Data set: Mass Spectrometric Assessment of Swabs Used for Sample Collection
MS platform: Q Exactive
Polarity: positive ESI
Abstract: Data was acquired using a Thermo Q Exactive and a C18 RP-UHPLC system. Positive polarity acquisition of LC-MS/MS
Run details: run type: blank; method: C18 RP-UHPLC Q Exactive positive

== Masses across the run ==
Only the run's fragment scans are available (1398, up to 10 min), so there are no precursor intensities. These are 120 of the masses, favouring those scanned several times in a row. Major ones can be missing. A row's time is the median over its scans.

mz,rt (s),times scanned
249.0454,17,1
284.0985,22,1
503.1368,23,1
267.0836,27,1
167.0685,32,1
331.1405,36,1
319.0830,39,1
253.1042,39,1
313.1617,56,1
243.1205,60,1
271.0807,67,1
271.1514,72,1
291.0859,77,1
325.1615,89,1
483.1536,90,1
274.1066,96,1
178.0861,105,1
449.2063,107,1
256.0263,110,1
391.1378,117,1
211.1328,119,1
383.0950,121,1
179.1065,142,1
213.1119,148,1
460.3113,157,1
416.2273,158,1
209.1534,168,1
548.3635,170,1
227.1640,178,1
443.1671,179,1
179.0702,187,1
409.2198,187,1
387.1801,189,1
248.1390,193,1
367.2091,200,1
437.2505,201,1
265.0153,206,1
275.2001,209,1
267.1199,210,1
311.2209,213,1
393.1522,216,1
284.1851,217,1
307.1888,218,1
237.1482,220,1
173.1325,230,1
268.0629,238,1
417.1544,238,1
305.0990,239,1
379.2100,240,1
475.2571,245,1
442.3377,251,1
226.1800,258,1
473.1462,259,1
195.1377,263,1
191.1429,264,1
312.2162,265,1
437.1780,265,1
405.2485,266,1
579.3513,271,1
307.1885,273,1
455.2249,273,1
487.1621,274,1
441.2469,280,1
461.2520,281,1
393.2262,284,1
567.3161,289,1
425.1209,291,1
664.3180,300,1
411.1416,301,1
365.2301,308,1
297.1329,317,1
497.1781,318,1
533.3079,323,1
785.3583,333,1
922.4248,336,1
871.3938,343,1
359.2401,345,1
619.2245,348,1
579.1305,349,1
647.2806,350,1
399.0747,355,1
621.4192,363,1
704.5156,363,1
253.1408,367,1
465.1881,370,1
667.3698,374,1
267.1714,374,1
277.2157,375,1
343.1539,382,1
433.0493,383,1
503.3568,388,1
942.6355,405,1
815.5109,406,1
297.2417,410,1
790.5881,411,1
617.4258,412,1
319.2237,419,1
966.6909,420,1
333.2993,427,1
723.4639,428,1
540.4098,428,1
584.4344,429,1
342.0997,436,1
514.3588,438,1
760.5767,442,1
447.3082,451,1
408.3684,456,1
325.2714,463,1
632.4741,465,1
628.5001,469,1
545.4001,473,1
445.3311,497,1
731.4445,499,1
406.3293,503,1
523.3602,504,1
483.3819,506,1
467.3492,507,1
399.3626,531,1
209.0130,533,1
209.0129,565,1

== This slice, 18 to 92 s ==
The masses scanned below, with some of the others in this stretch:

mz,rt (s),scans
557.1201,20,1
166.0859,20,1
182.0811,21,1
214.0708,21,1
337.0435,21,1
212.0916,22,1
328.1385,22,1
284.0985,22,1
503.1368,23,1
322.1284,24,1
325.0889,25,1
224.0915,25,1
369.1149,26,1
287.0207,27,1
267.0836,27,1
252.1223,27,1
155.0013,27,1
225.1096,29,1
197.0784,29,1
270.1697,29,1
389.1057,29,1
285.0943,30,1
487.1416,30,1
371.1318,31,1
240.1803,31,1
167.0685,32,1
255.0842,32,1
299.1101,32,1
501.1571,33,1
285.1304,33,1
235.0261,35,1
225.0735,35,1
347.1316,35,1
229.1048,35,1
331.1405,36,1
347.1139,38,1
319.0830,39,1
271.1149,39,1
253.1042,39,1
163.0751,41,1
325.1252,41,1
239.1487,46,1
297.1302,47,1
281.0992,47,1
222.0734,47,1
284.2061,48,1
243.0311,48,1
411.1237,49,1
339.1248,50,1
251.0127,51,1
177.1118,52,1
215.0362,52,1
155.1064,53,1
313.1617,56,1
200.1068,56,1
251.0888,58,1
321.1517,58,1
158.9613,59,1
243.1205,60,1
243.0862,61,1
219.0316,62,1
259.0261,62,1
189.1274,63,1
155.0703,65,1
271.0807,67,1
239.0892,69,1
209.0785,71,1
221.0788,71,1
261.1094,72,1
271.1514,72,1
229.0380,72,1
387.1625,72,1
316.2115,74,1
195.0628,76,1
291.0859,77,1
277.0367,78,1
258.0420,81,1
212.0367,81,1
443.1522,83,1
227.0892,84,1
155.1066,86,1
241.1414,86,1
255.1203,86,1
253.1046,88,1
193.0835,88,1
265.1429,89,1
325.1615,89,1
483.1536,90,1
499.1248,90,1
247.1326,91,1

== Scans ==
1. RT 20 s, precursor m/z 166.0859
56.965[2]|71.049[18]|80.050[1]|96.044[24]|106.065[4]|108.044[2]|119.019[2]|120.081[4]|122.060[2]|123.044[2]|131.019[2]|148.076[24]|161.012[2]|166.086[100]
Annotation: Composition C9H12NO2+; not identified further. Confidence 0.99.
Peaks: 71.049 C4H7O+ (C5H5NO lost) | 80.050 C5H6N+ (C4H6O2 lost) | 96.044 C5H6NO+ (C4H6O lost) | 106.065 C7H8N+ (C2H4O2 lost) | 108.044 C6H6NO+ (C3H6O lost) | 120.081 C8H10N+ (CH2O2 lost) | 122.060 C7H8NO+ (C2H4O lost) | 123.044 C7H7O2+ (C2H5N lost) | 148.076 C9H10NO+ (H2O lost) | 166.086 C9H12NO2+ precursor

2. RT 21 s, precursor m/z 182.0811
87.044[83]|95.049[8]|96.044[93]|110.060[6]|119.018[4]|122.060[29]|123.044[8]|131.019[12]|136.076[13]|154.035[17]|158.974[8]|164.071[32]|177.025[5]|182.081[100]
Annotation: Composition C9H12NO3+; not identified further. Confidence 1.00.
Candidates for C9H11NO3 [M+H]+, with the chance of each: 4-(4-oxo-1-pyridinyl)butanoic acid, O=C(O)CCCn1ccc(=O)cc1 (6%) | 4-(2-oxo-1-pyridinyl)butanoic acid, O=C(O)CCCn1ccccc1=O (4%) | O=C([O-])CCC[n+]1cccc(O)c1 (in silico) (4%) | other (86%)
Peaks: 87.044 C4H7O2+ (C5H5NO lost) | 95.049 C6H7O+ (C3H5NO2 lost) | 96.044 C5H6NO+ (C4H6O2 lost) | 110.060 C6H8NO+ (C3H4O2 lost) | 122.060 C7H8NO+ (C2H4O2 lost) | 123.044 C7H7O2+ (C2H5NO lost) | 136.076 C8H10NO+ (CH2O2 lost) | 164.071 C9H10NO2+ (H2O lost) | 182.081 C9H12NO3+ precursor

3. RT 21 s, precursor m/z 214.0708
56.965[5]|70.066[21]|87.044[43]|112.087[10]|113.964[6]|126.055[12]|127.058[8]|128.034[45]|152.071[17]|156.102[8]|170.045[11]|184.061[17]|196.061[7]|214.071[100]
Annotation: Likely formula C9H11NO5 ([M+H]+, ion C9H12NO5+). Confidence 0.75.
Peaks: 70.066 C4H8N+ | 87.044 C4H7O2+ | 126.055 C6H8NO2+ (C3H4O3 lost) | 128.034 C5H6NO3+ (C4H6O2 lost) | 152.071 C8H10NO2+ (CH2O3 lost) | 170.045 C7H8NO4+ (C2H4O lost) | 184.061 C8H10NO4+ (CH2O lost) | 196.061 C9H10NO4+ (H2O lost) | 214.071 C9H12NO5+ precursor

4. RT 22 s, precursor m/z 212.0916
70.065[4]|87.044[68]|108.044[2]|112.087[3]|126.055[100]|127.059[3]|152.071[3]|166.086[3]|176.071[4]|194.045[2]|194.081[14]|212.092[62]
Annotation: Likely formula C10H13NO4 ([M+H]+, ion C10H14NO4+). Confidence 0.91.
Candidates for C10H13NO4 [M+H]+, with the chance of each: 4-(3-hydroxy-2-methyl-4-oxo-1-pyridinyl)butanoic acid, Cc1c(O)c(=O)ccn1CCCC(=O)O (12%) | 4-[5-hydroxy-2-(hydroxymethyl)pyridin-1-ium-1-yl]butanoate, O=C([O-])CCC[n+]1cc(O)ccc1CO (4%) | other (84%)
Peaks: 70.065 C4H8N+ | 87.044 C4H7O2+ | 126.055 C6H8NO2+ (C4H6O2 lost) | 194.081 C10H12NO3+ (H2O lost) | 212.092 C10H14NO4+ precursor

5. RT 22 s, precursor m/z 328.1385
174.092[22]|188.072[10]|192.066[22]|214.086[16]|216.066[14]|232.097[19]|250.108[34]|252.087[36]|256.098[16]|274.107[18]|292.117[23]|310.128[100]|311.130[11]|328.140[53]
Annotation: Likely formula C15H21NO7 ([M+H]+, ion C15H22NO7+). Confidence 0.94.
Candidates for C15H21NO7 [M+H]+, with the chance of each: O=CC(NC(Cc1ccccc1)C(=O)O)C(O)C(O)C(O)CO (6%) | CC(=O)C=CC1=C(CCC(O)C(O)C(O)CO)CC(=O)NC1=O (4%) | other (90%)
Peaks: 174.092 C11H12NO+ | 192.066 C10H10NO3+ | 214.086 C13H12NO2+ | 216.066 C12H10NO3+ | 232.097 C13H14NO3+ | 250.108 C13H16NO4+ (C2H6O3 lost) | 252.087 C12H14NO5+ (C3H8O2 lost) | 256.098 C15H14NO3+ | 274.107 C15H16NO4+ (3 H2O lost) | 292.117 C15H18NO5+ (2 H2O lost) | 310.128 C15H20NO6+ (H2O lost) | 328.140 C15H22NO7+ precursor

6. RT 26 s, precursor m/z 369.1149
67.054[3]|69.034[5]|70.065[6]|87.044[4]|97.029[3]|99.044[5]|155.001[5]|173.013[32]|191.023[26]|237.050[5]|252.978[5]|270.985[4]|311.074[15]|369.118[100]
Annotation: By mass alone: 99.044 C5H7O2+, 97.029 C5H5O2+, 87.044 C4H7O2+, 70.065 C4H8N+, 69.034 C4H5O+, 67.054 C5H7+. Commonly read as 70.065 (proline immonium), though other structures fit.

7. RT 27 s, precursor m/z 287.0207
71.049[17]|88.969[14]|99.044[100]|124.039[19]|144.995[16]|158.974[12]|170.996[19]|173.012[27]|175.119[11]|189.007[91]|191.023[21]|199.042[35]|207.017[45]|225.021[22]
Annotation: By mass alone: 99.044 C5H7O2+, 71.049 C4H7O+.

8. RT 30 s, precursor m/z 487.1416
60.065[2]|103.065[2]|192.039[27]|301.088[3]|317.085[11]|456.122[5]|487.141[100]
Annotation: Best ion formula, uncertain: C19H28NaO13+. Confidence 0.81.
Peaks: 192.039 C8H9NaO4+• | 301.088 C11H18NaO8+ | 317.085 C11H18NaO9+ | 456.122 C18H25NaO12+• | 487.141 C19H28NaO13+ precursor

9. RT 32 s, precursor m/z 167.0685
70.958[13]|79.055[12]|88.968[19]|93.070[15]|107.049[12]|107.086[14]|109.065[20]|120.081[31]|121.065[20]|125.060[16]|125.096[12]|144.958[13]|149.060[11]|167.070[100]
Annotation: By mass alone: 125.060 C7H9O2+, 121.065 C8H9O+, 109.065 C7H9O+, 107.086 C8H11+, 107.049 C7H7O+, 93.070 C7H9+.

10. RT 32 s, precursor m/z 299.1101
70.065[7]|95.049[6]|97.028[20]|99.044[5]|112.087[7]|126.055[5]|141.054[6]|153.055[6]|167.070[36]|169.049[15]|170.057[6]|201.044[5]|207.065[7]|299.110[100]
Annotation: By mass alone: 112.087 C5H10N3+, 99.044 C5H7O2+, 97.028 C5H5O2+, 95.049 C6H7O+, 70.065 C4H8N+. Commonly read as 70.065 (proline immonium), though other structures fit.

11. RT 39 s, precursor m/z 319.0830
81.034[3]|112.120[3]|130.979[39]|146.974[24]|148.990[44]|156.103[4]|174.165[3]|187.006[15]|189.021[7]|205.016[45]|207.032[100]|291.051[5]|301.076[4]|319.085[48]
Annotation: Reads as iron adduct ion (FeC12H23O6+). Confidence 0.56.

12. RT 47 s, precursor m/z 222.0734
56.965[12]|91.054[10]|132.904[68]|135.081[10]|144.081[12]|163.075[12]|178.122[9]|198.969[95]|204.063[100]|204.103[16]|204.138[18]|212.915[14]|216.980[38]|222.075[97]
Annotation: Precursor loses H2O to 204.063. By mass alone: 91.054 C7H7+.

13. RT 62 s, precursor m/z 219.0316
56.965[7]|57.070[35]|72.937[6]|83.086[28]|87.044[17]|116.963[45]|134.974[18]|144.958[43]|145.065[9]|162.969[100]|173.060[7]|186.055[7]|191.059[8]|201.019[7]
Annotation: Reads as iron adduct ion (FeC7H15O4+). Confidence 0.77.

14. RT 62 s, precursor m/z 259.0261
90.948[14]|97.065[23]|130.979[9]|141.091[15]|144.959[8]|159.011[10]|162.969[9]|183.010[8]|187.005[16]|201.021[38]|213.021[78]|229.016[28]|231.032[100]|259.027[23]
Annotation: Reads as iron adduct ion (FeC9H15O5+). Confidence 0.85.

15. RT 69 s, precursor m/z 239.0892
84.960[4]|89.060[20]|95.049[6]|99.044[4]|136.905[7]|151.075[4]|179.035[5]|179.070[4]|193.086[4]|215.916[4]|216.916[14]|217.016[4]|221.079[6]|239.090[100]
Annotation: Best ion formula, uncertain: C10H16NaO5+. A better scan would help confirm this.

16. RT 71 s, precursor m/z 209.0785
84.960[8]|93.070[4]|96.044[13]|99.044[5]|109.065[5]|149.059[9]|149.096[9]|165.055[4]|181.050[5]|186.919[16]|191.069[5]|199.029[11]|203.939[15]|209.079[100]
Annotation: Best ion formula, uncertain: C9H14NaO4+. A better scan would help confirm this.

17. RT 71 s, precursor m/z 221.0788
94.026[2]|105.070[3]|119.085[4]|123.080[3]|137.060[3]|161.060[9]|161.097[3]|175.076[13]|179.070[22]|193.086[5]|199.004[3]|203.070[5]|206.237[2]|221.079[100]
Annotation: By mass alone: 119.085 C9H11+, 105.070 C8H9+.

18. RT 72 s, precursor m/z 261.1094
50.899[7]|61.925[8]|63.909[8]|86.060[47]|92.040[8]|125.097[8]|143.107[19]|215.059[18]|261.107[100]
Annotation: By mass alone: 143.107 C8H15O2+, 125.097 C8H13O+, 86.060 C4H8NO+.

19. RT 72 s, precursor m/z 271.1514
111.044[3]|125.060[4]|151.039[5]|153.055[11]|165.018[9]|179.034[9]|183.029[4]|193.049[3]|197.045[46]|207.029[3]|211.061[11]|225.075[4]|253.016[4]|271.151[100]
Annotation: No confident match or formula.

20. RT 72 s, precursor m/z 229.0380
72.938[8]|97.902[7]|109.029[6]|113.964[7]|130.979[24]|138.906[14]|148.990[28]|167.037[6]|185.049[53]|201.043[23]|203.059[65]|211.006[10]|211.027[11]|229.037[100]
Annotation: Likely metal adduct ion. Confidence 0.54.

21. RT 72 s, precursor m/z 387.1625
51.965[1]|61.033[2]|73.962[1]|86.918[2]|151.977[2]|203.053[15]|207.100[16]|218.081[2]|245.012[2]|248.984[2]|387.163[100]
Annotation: Best ion formula, uncertain: C16H28NaO9+. A better scan would help confirm this. Confidence 0.72.
Peaks: 203.053 C6H12NaO6+ | 207.100 C10H16NaO3+ | 387.163 C16H28NaO9+ precursor

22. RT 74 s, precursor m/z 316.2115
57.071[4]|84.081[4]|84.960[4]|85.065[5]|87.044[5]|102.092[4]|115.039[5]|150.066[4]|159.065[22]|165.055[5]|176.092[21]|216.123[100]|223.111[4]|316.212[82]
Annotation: Tentatively COC(=O)CCC(=O)OCCN1C(C)(C)CC(O)CC1(C)C (C16H29NO5, [M+H]+). Confidence 0.64.
Candidates for C16H29NO5 [M+H]+, with the chance of each: COC(=O)CCC(=O)OCCN1C(C)(C)CC(O)CC1(C)C (64%) | C=C(CC(=O)OC)OOCCN1C(C)(C)CC(O)CC1(C)C (6%) | COC(=O)CCC(=O)OCCN1C(C)(C)CCC(O)C1(C)C (3%) | other (27%)
Peaks: 57.071 C4H9+ | 85.065 C5H9O+ | 87.044 C4H7O2+ | 115.039 C5H7O3+ | 159.065 C7H11O4+ | 165.055 C9H9O3+ | 176.092 C7H14NO4+ | 216.123 C10H18NO4+ | 316.212 C16H30NO5+ precursor

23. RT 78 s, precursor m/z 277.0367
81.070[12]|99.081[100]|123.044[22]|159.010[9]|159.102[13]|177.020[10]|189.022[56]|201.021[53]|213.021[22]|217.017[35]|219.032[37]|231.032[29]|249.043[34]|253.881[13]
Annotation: Reads as iron adduct ion (FeC9H17O6+). Confidence 0.64.

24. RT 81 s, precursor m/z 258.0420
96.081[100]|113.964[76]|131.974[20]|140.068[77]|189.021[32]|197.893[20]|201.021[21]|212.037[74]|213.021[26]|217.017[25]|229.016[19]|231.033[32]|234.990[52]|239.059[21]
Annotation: Precursor loses HCN to 231.033, CH3NO to 213.021, CH2O2 to 212.037. By mass alone: 96.081 C6H10N+.

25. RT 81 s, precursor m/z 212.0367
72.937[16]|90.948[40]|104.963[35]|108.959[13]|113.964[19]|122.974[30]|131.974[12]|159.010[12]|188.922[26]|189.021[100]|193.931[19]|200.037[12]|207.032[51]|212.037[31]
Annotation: Reads as iron adduct ion (FeC8H14NO2+). Confidence 0.92.

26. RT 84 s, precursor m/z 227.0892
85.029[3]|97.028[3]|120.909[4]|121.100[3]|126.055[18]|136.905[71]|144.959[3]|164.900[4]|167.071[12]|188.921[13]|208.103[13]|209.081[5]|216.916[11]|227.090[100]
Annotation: Best ion formula, uncertain: C9H16NaO5+. Another ion of the same compound would help confirm this.

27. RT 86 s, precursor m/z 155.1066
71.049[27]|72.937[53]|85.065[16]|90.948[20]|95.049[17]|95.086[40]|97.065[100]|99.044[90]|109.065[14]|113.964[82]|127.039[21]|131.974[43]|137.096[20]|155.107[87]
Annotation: Likely formula C9H14O2 ([M+H]+, ion C9H15O2+). Confidence 0.86.
Peaks: 71.049 C4H7O+ (C5H8O lost) | 85.065 C5H9O+ (C4H6O lost) | 95.049 C6H7O+ (C3H8O lost) | 95.086 C7H11+ (C2H4O2 lost) | 97.065 C6H9O+ (C3H6O lost) | 99.044 C5H7O2+ (C4H8 lost) | 109.065 C7H9O+ (C2H6O lost) | 137.096 C9H13O+ (H2O lost) | 155.107 C9H15O2+ precursor

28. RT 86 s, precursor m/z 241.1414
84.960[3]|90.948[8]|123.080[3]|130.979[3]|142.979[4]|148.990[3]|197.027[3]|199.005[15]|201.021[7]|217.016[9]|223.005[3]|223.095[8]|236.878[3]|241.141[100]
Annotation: Unassigned.

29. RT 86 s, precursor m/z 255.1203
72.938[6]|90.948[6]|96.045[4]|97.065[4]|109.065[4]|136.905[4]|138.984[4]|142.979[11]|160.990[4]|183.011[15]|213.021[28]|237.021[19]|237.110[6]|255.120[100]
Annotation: Precursor loses H2O to 237.110. By mass alone: 97.065 C6H9O+, 96.045 C5H6NO+.

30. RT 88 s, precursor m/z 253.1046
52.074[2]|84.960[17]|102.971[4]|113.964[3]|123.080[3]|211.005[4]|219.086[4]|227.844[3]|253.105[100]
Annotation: Best ion formula, uncertain: C11H18NaO5+. Another ion of the same compound would help confirm this.

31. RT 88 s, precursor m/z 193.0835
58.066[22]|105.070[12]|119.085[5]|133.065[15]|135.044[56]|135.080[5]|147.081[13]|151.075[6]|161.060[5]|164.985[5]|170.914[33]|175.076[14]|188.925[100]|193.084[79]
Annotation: Best ion formula, uncertain: C9H14NaO3+. Another ion of the same compound would help confirm this.

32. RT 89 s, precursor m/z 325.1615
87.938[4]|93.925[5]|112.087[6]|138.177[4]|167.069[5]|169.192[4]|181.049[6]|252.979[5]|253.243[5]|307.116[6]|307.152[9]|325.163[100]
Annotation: Best ion formula, uncertain: C15H26NaO6+. A better scan would help confirm this.

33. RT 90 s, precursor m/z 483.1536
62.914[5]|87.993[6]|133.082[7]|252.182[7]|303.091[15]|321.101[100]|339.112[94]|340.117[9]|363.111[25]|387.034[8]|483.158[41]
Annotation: Precursor loses C6H10O5 to 321.101, C6H12O6 to 303.091.

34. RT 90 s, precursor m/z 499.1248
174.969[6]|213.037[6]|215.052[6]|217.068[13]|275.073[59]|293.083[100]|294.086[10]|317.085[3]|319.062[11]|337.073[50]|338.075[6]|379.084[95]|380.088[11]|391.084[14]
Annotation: Precursor loses C6H10O5 to 337.073, C6H12O6 to 319.062.

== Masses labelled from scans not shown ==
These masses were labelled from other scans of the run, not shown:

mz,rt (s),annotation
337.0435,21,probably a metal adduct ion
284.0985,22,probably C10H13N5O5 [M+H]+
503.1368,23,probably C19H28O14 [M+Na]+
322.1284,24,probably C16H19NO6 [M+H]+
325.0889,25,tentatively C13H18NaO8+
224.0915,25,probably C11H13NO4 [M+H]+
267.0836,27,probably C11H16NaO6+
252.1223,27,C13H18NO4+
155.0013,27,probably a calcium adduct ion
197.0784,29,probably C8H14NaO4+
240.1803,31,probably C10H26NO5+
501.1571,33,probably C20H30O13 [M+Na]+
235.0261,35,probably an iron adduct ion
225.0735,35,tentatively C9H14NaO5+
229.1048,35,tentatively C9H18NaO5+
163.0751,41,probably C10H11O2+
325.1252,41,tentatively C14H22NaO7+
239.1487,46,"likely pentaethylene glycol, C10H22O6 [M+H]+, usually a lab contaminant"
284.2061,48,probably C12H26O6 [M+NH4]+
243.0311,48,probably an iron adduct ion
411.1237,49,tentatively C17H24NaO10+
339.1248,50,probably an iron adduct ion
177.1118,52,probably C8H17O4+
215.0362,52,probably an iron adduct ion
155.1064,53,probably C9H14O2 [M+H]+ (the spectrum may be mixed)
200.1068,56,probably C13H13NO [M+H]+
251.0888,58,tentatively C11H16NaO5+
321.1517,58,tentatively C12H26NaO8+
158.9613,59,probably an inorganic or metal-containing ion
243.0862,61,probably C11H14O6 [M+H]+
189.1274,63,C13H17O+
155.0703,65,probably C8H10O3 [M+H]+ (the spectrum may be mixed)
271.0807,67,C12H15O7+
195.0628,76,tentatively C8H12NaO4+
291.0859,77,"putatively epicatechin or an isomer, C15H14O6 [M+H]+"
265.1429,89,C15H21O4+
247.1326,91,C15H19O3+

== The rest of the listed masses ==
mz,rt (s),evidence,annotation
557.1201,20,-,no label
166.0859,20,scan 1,C9H12NO2+
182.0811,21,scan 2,C9H12NO3+
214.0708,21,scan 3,probably C9H11NO5 [M+H]+
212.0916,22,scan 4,probably C10H13NO4 [M+H]+
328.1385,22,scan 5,probably C15H21NO7 [M+H]+
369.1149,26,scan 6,no label
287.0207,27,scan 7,no label
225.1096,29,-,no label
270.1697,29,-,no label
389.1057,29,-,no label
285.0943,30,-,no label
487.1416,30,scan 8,tentatively C19H28NaO13+
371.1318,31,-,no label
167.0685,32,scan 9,no label
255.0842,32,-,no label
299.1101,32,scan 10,no label
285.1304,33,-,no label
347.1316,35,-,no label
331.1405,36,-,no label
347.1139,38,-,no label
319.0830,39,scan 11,probably an iron adduct ion
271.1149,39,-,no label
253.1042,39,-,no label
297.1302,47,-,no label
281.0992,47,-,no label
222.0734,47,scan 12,no label
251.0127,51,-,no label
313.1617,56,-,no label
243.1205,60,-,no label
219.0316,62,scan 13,probably an iron adduct ion
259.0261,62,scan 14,probably an iron adduct ion
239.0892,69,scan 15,tentatively C10H16NaO5+
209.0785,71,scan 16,tentatively C9H14NaO4+
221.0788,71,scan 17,no label
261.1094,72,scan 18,no label
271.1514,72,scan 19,no label
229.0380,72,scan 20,probably a metal adduct ion
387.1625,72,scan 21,tentatively C16H28NaO9+
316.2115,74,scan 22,"tentatively COC(=O)CCC(=O)OCCN1C(C)(C)CC(O)CC1(C)C, C16H29NO5 [M+H]+, usually a lab contaminant"
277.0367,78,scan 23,probably an iron adduct ion
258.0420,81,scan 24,no label
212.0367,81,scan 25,probably an iron adduct ion
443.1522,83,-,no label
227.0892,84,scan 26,tentatively C9H16NaO5+
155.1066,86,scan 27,probably C9H14O2 [M+H]+
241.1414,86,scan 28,no label
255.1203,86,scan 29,no label
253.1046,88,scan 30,tentatively C11H18NaO5+
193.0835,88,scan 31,tentatively C9H14NaO3+
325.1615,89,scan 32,tentatively C15H26NaO6+
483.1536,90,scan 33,no label
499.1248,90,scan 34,no label